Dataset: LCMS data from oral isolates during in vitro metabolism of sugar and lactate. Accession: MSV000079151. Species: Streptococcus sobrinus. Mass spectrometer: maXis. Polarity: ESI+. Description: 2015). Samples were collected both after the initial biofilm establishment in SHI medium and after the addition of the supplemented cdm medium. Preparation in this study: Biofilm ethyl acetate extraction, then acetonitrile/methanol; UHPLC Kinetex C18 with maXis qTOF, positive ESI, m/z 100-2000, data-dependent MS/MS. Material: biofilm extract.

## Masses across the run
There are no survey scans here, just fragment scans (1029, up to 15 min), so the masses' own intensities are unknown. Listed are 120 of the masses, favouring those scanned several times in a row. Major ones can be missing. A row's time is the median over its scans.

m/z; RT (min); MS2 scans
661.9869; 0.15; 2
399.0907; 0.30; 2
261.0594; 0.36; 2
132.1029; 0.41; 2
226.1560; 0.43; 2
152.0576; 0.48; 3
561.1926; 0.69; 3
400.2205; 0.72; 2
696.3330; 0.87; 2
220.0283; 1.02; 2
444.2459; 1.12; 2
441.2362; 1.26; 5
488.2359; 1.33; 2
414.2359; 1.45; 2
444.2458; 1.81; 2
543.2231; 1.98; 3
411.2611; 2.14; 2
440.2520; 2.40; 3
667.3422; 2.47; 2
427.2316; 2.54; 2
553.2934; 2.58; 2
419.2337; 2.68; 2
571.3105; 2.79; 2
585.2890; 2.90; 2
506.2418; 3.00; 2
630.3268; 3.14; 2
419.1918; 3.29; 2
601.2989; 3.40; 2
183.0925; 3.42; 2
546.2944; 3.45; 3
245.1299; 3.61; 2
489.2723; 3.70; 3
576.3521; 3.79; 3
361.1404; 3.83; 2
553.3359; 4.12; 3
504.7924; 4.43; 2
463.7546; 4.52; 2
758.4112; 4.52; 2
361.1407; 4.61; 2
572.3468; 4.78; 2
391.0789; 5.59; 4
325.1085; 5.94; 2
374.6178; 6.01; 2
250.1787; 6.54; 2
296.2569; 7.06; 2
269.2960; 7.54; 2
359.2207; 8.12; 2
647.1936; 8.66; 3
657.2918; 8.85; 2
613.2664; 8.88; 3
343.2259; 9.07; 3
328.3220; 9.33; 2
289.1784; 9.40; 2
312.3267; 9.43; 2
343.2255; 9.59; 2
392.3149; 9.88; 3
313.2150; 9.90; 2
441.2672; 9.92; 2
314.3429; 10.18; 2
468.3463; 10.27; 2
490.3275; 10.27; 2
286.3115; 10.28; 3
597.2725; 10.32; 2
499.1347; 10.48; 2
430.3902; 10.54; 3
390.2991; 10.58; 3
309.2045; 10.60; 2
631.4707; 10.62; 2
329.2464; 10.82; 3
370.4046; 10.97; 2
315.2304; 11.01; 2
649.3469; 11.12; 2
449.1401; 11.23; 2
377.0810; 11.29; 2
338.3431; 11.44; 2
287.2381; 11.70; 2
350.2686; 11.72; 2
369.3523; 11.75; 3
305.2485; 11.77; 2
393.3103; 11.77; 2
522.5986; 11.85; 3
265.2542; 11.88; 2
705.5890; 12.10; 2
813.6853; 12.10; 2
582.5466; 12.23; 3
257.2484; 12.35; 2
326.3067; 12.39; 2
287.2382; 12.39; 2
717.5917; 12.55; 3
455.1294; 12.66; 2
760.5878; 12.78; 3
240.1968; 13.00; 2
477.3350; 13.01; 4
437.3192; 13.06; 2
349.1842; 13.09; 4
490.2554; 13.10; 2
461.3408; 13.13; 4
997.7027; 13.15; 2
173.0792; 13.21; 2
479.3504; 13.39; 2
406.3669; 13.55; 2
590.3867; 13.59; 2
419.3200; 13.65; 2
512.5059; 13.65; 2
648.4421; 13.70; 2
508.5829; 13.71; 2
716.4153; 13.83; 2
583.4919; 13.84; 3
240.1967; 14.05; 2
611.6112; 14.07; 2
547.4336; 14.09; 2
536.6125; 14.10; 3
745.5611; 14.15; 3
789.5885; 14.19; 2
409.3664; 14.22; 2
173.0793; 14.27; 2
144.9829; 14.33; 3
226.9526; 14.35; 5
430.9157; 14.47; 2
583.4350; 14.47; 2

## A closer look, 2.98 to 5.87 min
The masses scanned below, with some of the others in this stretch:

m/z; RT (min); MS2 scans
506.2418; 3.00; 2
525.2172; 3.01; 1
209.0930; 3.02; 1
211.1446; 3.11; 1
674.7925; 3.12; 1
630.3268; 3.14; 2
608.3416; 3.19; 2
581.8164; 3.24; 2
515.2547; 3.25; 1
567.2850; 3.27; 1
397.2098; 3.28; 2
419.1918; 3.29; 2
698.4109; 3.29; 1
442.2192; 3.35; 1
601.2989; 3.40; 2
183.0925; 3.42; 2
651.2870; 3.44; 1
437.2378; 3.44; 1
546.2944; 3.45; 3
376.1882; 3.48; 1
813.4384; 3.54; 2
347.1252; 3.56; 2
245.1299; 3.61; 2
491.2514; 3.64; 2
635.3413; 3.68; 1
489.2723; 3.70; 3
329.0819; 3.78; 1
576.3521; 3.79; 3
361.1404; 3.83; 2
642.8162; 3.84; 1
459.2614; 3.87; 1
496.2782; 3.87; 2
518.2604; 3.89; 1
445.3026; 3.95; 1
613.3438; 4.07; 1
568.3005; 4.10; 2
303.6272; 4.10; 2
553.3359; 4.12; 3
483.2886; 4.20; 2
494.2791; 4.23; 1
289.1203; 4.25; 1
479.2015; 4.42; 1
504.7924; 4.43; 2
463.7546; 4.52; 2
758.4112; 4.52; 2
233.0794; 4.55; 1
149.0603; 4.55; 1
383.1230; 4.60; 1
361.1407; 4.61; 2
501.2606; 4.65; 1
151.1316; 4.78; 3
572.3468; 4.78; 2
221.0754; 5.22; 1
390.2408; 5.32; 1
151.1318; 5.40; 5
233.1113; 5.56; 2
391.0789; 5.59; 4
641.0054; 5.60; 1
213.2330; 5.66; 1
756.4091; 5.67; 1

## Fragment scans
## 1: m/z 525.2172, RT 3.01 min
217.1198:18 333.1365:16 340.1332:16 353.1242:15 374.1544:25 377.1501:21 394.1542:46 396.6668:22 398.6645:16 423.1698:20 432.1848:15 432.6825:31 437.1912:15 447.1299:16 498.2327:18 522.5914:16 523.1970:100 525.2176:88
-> No formula scored well. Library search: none.

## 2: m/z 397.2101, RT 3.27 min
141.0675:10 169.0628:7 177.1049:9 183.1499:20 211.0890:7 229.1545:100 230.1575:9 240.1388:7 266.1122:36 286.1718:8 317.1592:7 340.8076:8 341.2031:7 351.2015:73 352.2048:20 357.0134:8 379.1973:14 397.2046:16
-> C18H29N4O6+; most likely C18H28N4O6 as [M+H]+. No structure assigned.
Peak formulas, by exact mass: 183.1499 = C10H19N2O+; 229.1545 = C11H21N2O3+; 240.1388 = C16H18NO+; 266.1122 = C12H16N3O4+; 317.1592 = C16H21N4O3+; 341.2031 = C17H29N2O5+; 351.2015 = C17H27N4O4+; 379.1973 = C18H27N4O5+; 397.2046 = C18H29N4O6+ precursor

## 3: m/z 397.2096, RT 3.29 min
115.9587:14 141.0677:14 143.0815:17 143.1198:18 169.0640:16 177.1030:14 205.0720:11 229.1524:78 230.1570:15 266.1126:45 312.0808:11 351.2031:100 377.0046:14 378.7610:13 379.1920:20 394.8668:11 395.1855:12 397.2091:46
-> Best ion formula, uncertain: C18H29N4O6+.
Peak formulas, by exact mass: 141.0677 = C11H9+; 143.0815 = C6H11N2O2+; 169.0640 = C12H9O+; 177.1030 = C10H13N2O+; 229.1524 = C11H21N2O3+; 266.1126 = C12H16N3O4+; 351.2031 = C17H27N4O4+; 397.2091 = C18H29N4O6+ precursor

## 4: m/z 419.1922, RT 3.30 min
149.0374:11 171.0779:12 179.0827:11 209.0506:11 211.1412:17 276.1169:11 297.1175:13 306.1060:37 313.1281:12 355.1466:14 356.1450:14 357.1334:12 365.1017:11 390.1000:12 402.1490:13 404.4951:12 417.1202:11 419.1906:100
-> Elutes with scan 2, and the two masses fit one molecule, C18H28N4O6, as [M+H]+ there and [M+Na]+ here. So this ion is probably C18H28N4NaO6+.

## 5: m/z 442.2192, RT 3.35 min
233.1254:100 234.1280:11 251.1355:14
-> Formula candidates: C24H32N3O3S+ 0.14. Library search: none.

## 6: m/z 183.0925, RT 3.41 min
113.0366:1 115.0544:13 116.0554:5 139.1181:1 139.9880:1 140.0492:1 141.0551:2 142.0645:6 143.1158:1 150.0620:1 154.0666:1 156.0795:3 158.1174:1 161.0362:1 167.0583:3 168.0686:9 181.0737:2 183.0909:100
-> Composition C12H11N2+; not identified further. Likely class: Harmala alkaloids.
Peak formulas, by exact mass: 113.0366 = C9H5+; 115.0544 = C9H7+; 140.0492 = C10H6N+; 142.0645 = C10H8N+; 154.0666 = C11H8N+; 156.0795 = C11H10N+; 167.0583 = C11H7N2+; 183.0909 = C12H11N2+ precursor

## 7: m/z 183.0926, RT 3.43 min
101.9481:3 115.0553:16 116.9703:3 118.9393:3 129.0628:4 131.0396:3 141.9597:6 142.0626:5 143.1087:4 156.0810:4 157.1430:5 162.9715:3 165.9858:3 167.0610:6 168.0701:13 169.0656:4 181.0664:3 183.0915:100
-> [M+H]+ of C12H10N2; best candidate, uncertain: Harman, Cc1nccc2c1[nH]c1ccccc12.

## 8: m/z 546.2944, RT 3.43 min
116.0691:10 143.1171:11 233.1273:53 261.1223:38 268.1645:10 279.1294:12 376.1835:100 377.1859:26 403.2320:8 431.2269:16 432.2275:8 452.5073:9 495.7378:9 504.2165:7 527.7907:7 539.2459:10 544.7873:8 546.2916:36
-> Best ion formula, uncertain: C27H40N5O7+.
Peak formulas, by exact mass: 143.1171 = C7H15N2O+; 233.1273 = C13H17N2O2+; 261.1223 = C14H17N2O3+; 268.1645 = C13H22N3O3+; 279.1294 = C9H19N4O6+; 403.2320 = C21H31N4O4+; 431.2269 = C22H31N4O5+; 546.2916 = C27H40N5O7+ precursor
Chance of each structure for C27H39N5O7 [M+H]+: CC(N)C(=O)NC(C(=O)N1CCCC1C(=O)NC(Cc1ccc(O)cc1)C(=O)N1CCCC1C(=O)O)C(C)C (15%); CCCC(NC(=O)C(C)N)C(=O)N1CCCC1C(=O)NC(Cc1ccc(O)cc1)C(=O)N1CCCC1C(=O)O (in silico) (5%); not listed (80%)

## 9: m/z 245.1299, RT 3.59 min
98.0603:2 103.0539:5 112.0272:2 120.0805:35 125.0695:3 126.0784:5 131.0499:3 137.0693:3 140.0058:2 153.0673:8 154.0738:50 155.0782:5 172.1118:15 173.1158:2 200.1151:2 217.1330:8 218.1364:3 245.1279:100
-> Composition C14H17N2O2+; not identified further. Likely class: Carboxylic acids and derivatives.
Peak formulas, by exact mass: 103.0539 = C8H7+; 120.0805 = C8H10N+; 125.0695 = C6H9N2O+; 131.0499 = C9H7O+; 137.0693 = C7H9N2O+; 153.0673 = C7H9N2O2+; 172.1118 = C12H14N+; 217.1330 = C13H17N2O+; 245.1279 = C14H17N2O2+ precursor

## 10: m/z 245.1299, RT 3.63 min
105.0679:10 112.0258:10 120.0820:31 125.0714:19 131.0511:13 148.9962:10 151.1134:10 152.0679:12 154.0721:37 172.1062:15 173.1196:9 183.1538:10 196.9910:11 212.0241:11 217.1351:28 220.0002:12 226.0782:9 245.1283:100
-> Tentatively cyclo(L-Phe-D-Pro), O=C1NC(Cc2ccccc2)C(=O)N2CCCC12 or a related isomer (C14H16N2O2, [M+H]+).

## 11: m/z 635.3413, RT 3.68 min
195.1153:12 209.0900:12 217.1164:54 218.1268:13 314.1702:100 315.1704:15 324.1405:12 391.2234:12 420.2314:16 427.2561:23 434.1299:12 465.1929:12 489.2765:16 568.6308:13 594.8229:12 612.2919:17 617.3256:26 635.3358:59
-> Precursor loses H2O to 617.3256, C6H10O4 to 489.2765. No formula scored well. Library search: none.

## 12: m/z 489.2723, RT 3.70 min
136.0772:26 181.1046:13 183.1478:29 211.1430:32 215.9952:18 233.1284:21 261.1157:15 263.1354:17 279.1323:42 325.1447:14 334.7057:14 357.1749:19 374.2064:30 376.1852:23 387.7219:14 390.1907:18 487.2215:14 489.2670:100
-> Best ion formula, uncertain: C25H37N4O6+.
Peak formulas, by exact mass: 136.0772 = C8H10NO+; 183.1478 = C10H19N2O+; 211.1430 = C11H19N2O2+; 233.1284 = C13H17N2O2+; 325.1447 = C20H21O4+; 357.1749 = C15H25N4O6+; 374.2064 = C20H28N3O4+; 376.1852 = C19H26N3O5+; 390.1907 = C21H28NO6+; 489.2670 = C25H37N4O6+ precursor
Chance of each structure for C25H36N4O6 [M+H]+: CC(C)CC(N)C(=O)N1CCCC1C(=O)NC(Cc1ccc(O)cc1)C(=O)N1CCCC1C(=O)O (20%); not listed (80%)

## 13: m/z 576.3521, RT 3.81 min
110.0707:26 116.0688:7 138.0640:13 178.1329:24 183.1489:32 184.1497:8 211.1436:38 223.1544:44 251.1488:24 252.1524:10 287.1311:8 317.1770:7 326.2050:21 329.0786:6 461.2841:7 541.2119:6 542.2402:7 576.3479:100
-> C28H46N7O6+; most likely C28H45N7O6 as [M+H]+. No structure assigned. Likely class: Polypeptides. This scan alone may not settle the call.
Peak formulas, by exact mass: 110.0707 = C5H8N3+; 178.1329 = C10H16N3+; 183.1489 = C10H19N2O+; 211.1436 = C11H19N2O2+; 317.1770 = C19H25O4+; 576.3479 = C28H46N7O6+ precursor

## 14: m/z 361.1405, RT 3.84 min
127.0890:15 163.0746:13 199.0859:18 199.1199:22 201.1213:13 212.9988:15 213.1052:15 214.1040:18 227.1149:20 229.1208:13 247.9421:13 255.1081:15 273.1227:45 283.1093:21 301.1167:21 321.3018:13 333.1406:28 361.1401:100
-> Best ion formula, uncertain: C18H21N2O6+. This scan alone may not settle the call.
Peak formulas, by exact mass: 163.0746 = C10H11O2+; 199.0859 = C12H11N2O+; 229.1208 = C15H17O2+; 273.1227 = C15H17N2O3+; 283.1093 = C16H15N2O3+; 301.1167 = C16H17N2O4+; 333.1406 = C17H21N2O5+; 361.1401 = C18H21N2O6+ precursor

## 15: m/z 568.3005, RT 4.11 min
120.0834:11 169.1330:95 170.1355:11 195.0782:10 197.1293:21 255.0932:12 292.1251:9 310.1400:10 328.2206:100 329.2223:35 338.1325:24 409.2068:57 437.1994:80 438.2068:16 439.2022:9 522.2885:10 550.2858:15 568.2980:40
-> Best ion formula, uncertain: C26H42N5O9+.
Peak formulas, by exact mass: 169.1330 = C9H17N2O+; 197.1293 = C10H17N2O2+; 437.1994 = C20H29N4O7+; 438.2068 = C22H32NO8+; 439.2022 = C21H31N2O8+; 522.2885 = C25H40N5O7+; 550.2858 = C26H40N5O8+; 568.2980 = C26H42N5O9+ precursor

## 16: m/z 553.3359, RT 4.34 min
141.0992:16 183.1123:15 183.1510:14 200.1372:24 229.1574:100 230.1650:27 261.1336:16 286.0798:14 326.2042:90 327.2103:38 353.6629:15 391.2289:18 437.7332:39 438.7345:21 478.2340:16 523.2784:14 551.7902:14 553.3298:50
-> Best ion formula, uncertain: C26H45N6O7+.
Peak formulas, by exact mass: 183.1123 = C9H15N2O2+; 183.1510 = C10H19N2O+; 229.1574 = C16H21O+; 230.1650 = C14H20N3+; 553.3298 = C26H45N6O7+ precursor
Chance of each structure for C26H44N6O7 [M+H]+: CCC(C)C(NC(=O)C(N)CC(N)=O)C(=O)N1CCCC1C(=O)N1CCCC1C(=O)NC(CC(C)C)C(=O)O (20%); not listed (80%)

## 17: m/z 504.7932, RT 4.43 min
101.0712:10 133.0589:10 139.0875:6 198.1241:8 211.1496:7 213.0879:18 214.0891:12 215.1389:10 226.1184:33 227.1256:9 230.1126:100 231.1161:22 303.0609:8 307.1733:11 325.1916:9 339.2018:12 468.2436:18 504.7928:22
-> By mass alone: 101.0712 C4H9N2O+. No formula scored well. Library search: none.

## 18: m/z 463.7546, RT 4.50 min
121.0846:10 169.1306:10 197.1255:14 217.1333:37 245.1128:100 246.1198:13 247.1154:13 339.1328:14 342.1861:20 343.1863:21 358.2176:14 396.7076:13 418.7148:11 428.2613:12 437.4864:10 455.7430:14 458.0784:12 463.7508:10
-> By mass alone: 121.0846 C5H13O3+. No formula scored well. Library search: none.

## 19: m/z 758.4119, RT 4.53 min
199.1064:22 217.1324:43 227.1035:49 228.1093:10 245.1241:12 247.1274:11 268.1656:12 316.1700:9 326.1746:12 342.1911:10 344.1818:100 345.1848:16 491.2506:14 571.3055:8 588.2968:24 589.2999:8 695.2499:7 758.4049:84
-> C37H56N7O10+; most likely C37H55N7O10 as [M+H]+. No structure assigned.
Peak formulas, by exact mass: 199.1064 = C9H15N2O3+; 217.1324 = C13H17N2O+; 245.1241 = C9H17N4O4+; 268.1656 = C13H22N3O3+; 758.4049 = C37H56N7O10+ precursor
Chance of each structure for C37H55N7O10 [M+H]+: CC(NC(=O)C(N)C(C)C)C(=O)N1CCCC1C(=O)NC(Cc1ccccc1)C(=O)N1CCCC1C(=O)NC(CCC(=O)O)C(=O)NC(C(=O)O)C(C)C (in silico) (22%); not listed (78%)

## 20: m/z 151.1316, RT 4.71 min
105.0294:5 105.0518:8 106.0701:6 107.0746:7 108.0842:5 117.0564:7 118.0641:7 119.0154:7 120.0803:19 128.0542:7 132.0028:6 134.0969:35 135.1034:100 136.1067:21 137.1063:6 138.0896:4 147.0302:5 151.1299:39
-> Best ion formula, uncertain: C10H16N+. What was isolated is the M+1 isotope of that ion.

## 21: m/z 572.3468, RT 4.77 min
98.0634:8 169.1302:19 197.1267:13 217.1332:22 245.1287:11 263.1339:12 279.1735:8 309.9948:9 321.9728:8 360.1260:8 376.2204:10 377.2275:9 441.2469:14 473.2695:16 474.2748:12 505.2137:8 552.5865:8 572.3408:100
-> Tentatively CC(C)CC(NC(=O)C(Cc1ccccc1)NC(=O)C1CCCN1C(=O)C1CCCN1C(=O)C(N)C(C)C)C(=O)O or a related isomer (C30H45N5O6, [M+H]+). Likely class: Polypeptides. This scan alone may not settle the call.
Peak formulas, by exact mass: 217.1332 = C13H17N2O+; 245.1287 = C14H17N2O2+; 263.1339 = C9H19N4O5+; 279.1735 = C20H23O+; 360.1260 = C16H18N5O5+; 441.2469 = C24H33N4O4+; 473.2695 = C25H37N4O5+; 572.3408 = C30H46N5O6+ precursor

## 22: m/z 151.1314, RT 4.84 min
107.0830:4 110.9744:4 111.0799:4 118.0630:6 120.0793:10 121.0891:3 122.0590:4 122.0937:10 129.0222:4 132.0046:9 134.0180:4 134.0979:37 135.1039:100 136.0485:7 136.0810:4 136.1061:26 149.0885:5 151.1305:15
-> Best ion formula, uncertain: C10H16N+. What was isolated is the M+1 isotope of that ion.

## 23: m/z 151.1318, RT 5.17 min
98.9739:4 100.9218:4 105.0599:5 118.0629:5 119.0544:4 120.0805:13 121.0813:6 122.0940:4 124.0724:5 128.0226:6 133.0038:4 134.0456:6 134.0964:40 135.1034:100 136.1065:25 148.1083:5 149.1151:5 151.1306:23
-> Best ion formula, uncertain: C10H16N+. What was isolated is the M+1 isotope of that ion.

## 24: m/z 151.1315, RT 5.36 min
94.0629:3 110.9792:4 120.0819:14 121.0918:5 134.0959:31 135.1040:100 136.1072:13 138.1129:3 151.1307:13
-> Best ion formula, uncertain: C10H16N+. What was isolated is the M+1 isotope of that ion.

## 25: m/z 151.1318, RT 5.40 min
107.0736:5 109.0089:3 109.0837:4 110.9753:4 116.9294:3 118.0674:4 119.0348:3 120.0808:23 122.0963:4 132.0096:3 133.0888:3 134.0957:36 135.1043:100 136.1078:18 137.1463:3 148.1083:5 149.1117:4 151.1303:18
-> Best ion formula, uncertain: C10H16N+. What was isolated is the M+1 isotope of that ion.

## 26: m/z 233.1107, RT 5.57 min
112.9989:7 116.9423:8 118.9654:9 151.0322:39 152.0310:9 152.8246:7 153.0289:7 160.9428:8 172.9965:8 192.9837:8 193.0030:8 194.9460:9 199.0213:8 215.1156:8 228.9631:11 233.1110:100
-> Composition C13H17N2S+; not identified further. This scan alone may not settle the call.

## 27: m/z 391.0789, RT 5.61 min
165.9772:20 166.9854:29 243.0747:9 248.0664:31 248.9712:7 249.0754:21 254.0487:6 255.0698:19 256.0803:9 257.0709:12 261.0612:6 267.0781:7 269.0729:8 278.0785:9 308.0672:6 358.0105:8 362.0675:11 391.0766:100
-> Formula candidates: C12H20N2NaO9S+ 0.20. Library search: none.

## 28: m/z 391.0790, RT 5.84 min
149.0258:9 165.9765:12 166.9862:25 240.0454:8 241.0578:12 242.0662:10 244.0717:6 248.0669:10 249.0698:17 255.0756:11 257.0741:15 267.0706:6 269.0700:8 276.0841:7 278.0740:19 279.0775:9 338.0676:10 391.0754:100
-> Formula candidates: C18H19N2O4S2+ 0.19. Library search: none.

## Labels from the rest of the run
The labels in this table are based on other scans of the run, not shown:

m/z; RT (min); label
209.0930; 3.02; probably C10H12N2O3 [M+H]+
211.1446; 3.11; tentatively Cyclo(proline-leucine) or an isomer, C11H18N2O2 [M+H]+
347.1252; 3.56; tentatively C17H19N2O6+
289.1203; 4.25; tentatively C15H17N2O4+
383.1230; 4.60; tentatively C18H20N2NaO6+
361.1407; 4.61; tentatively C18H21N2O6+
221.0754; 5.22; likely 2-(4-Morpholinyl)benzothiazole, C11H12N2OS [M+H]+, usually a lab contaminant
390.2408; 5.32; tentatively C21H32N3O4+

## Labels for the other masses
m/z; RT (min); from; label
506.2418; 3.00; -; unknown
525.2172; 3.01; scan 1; unknown
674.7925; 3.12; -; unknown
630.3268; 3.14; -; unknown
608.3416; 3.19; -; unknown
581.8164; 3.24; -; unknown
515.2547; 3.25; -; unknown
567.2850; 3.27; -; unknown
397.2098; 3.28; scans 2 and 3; probably C18H28N4O6 [M+H]+
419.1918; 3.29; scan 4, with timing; probably [M+Na]+ of the molecule that gives 397.2098 (C18H28N4O6)
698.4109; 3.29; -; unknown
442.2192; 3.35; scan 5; unknown
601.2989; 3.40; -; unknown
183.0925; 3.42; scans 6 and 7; tentatively Harman, C12H10N2 [M+H]+
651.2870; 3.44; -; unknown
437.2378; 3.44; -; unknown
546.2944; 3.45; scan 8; tentatively C27H40N5O7+
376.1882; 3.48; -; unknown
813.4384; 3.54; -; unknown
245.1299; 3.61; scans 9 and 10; tentatively cyclo(L-Phe-D-Pro) or an isomer, C14H16N2O2 [M+H]+
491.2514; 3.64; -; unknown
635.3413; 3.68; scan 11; unknown
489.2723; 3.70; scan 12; tentatively C25H37N4O6+
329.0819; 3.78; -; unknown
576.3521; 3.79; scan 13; probably C28H45N7O6 [M+H]+
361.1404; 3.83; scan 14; tentatively C18H21N2O6+
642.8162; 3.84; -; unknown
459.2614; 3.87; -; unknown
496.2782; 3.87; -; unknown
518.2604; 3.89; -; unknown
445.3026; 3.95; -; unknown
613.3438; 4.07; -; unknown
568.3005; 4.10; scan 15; tentatively C26H42N5O9+
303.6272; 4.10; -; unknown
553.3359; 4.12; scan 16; tentatively C26H45N6O7+
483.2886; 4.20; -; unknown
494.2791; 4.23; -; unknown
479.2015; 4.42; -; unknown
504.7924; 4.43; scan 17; unknown
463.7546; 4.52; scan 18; unknown
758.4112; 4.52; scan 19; probably C37H55N7O10 [M+H]+
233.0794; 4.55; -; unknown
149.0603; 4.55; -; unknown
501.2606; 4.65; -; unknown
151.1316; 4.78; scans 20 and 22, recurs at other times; perhaps an isotope peak of C10H16N+ (perhaps background, or a peak's tail)
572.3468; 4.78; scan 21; tentatively CC(C)CC(NC(=O)C(Cc1ccccc1)NC(=O)C1CCCN1C(=O)C1CCCN1C(=O)C(N)C(C)C)C(=O)O or an isomer, C30H45N5O6 [M+H]+
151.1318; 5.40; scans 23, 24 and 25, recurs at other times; perhaps an isotope peak of C10H16N+ (perhaps background, or a peak's tail)
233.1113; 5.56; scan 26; probably C13H17N2S+
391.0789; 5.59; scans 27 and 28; unknown
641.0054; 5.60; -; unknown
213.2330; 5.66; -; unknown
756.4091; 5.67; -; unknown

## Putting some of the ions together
- At 3.28 min, 2 masses probably come from one molecule, C18H28N4O6: 397.2098 [M+H]+ and 419.1918 [M+Na]+.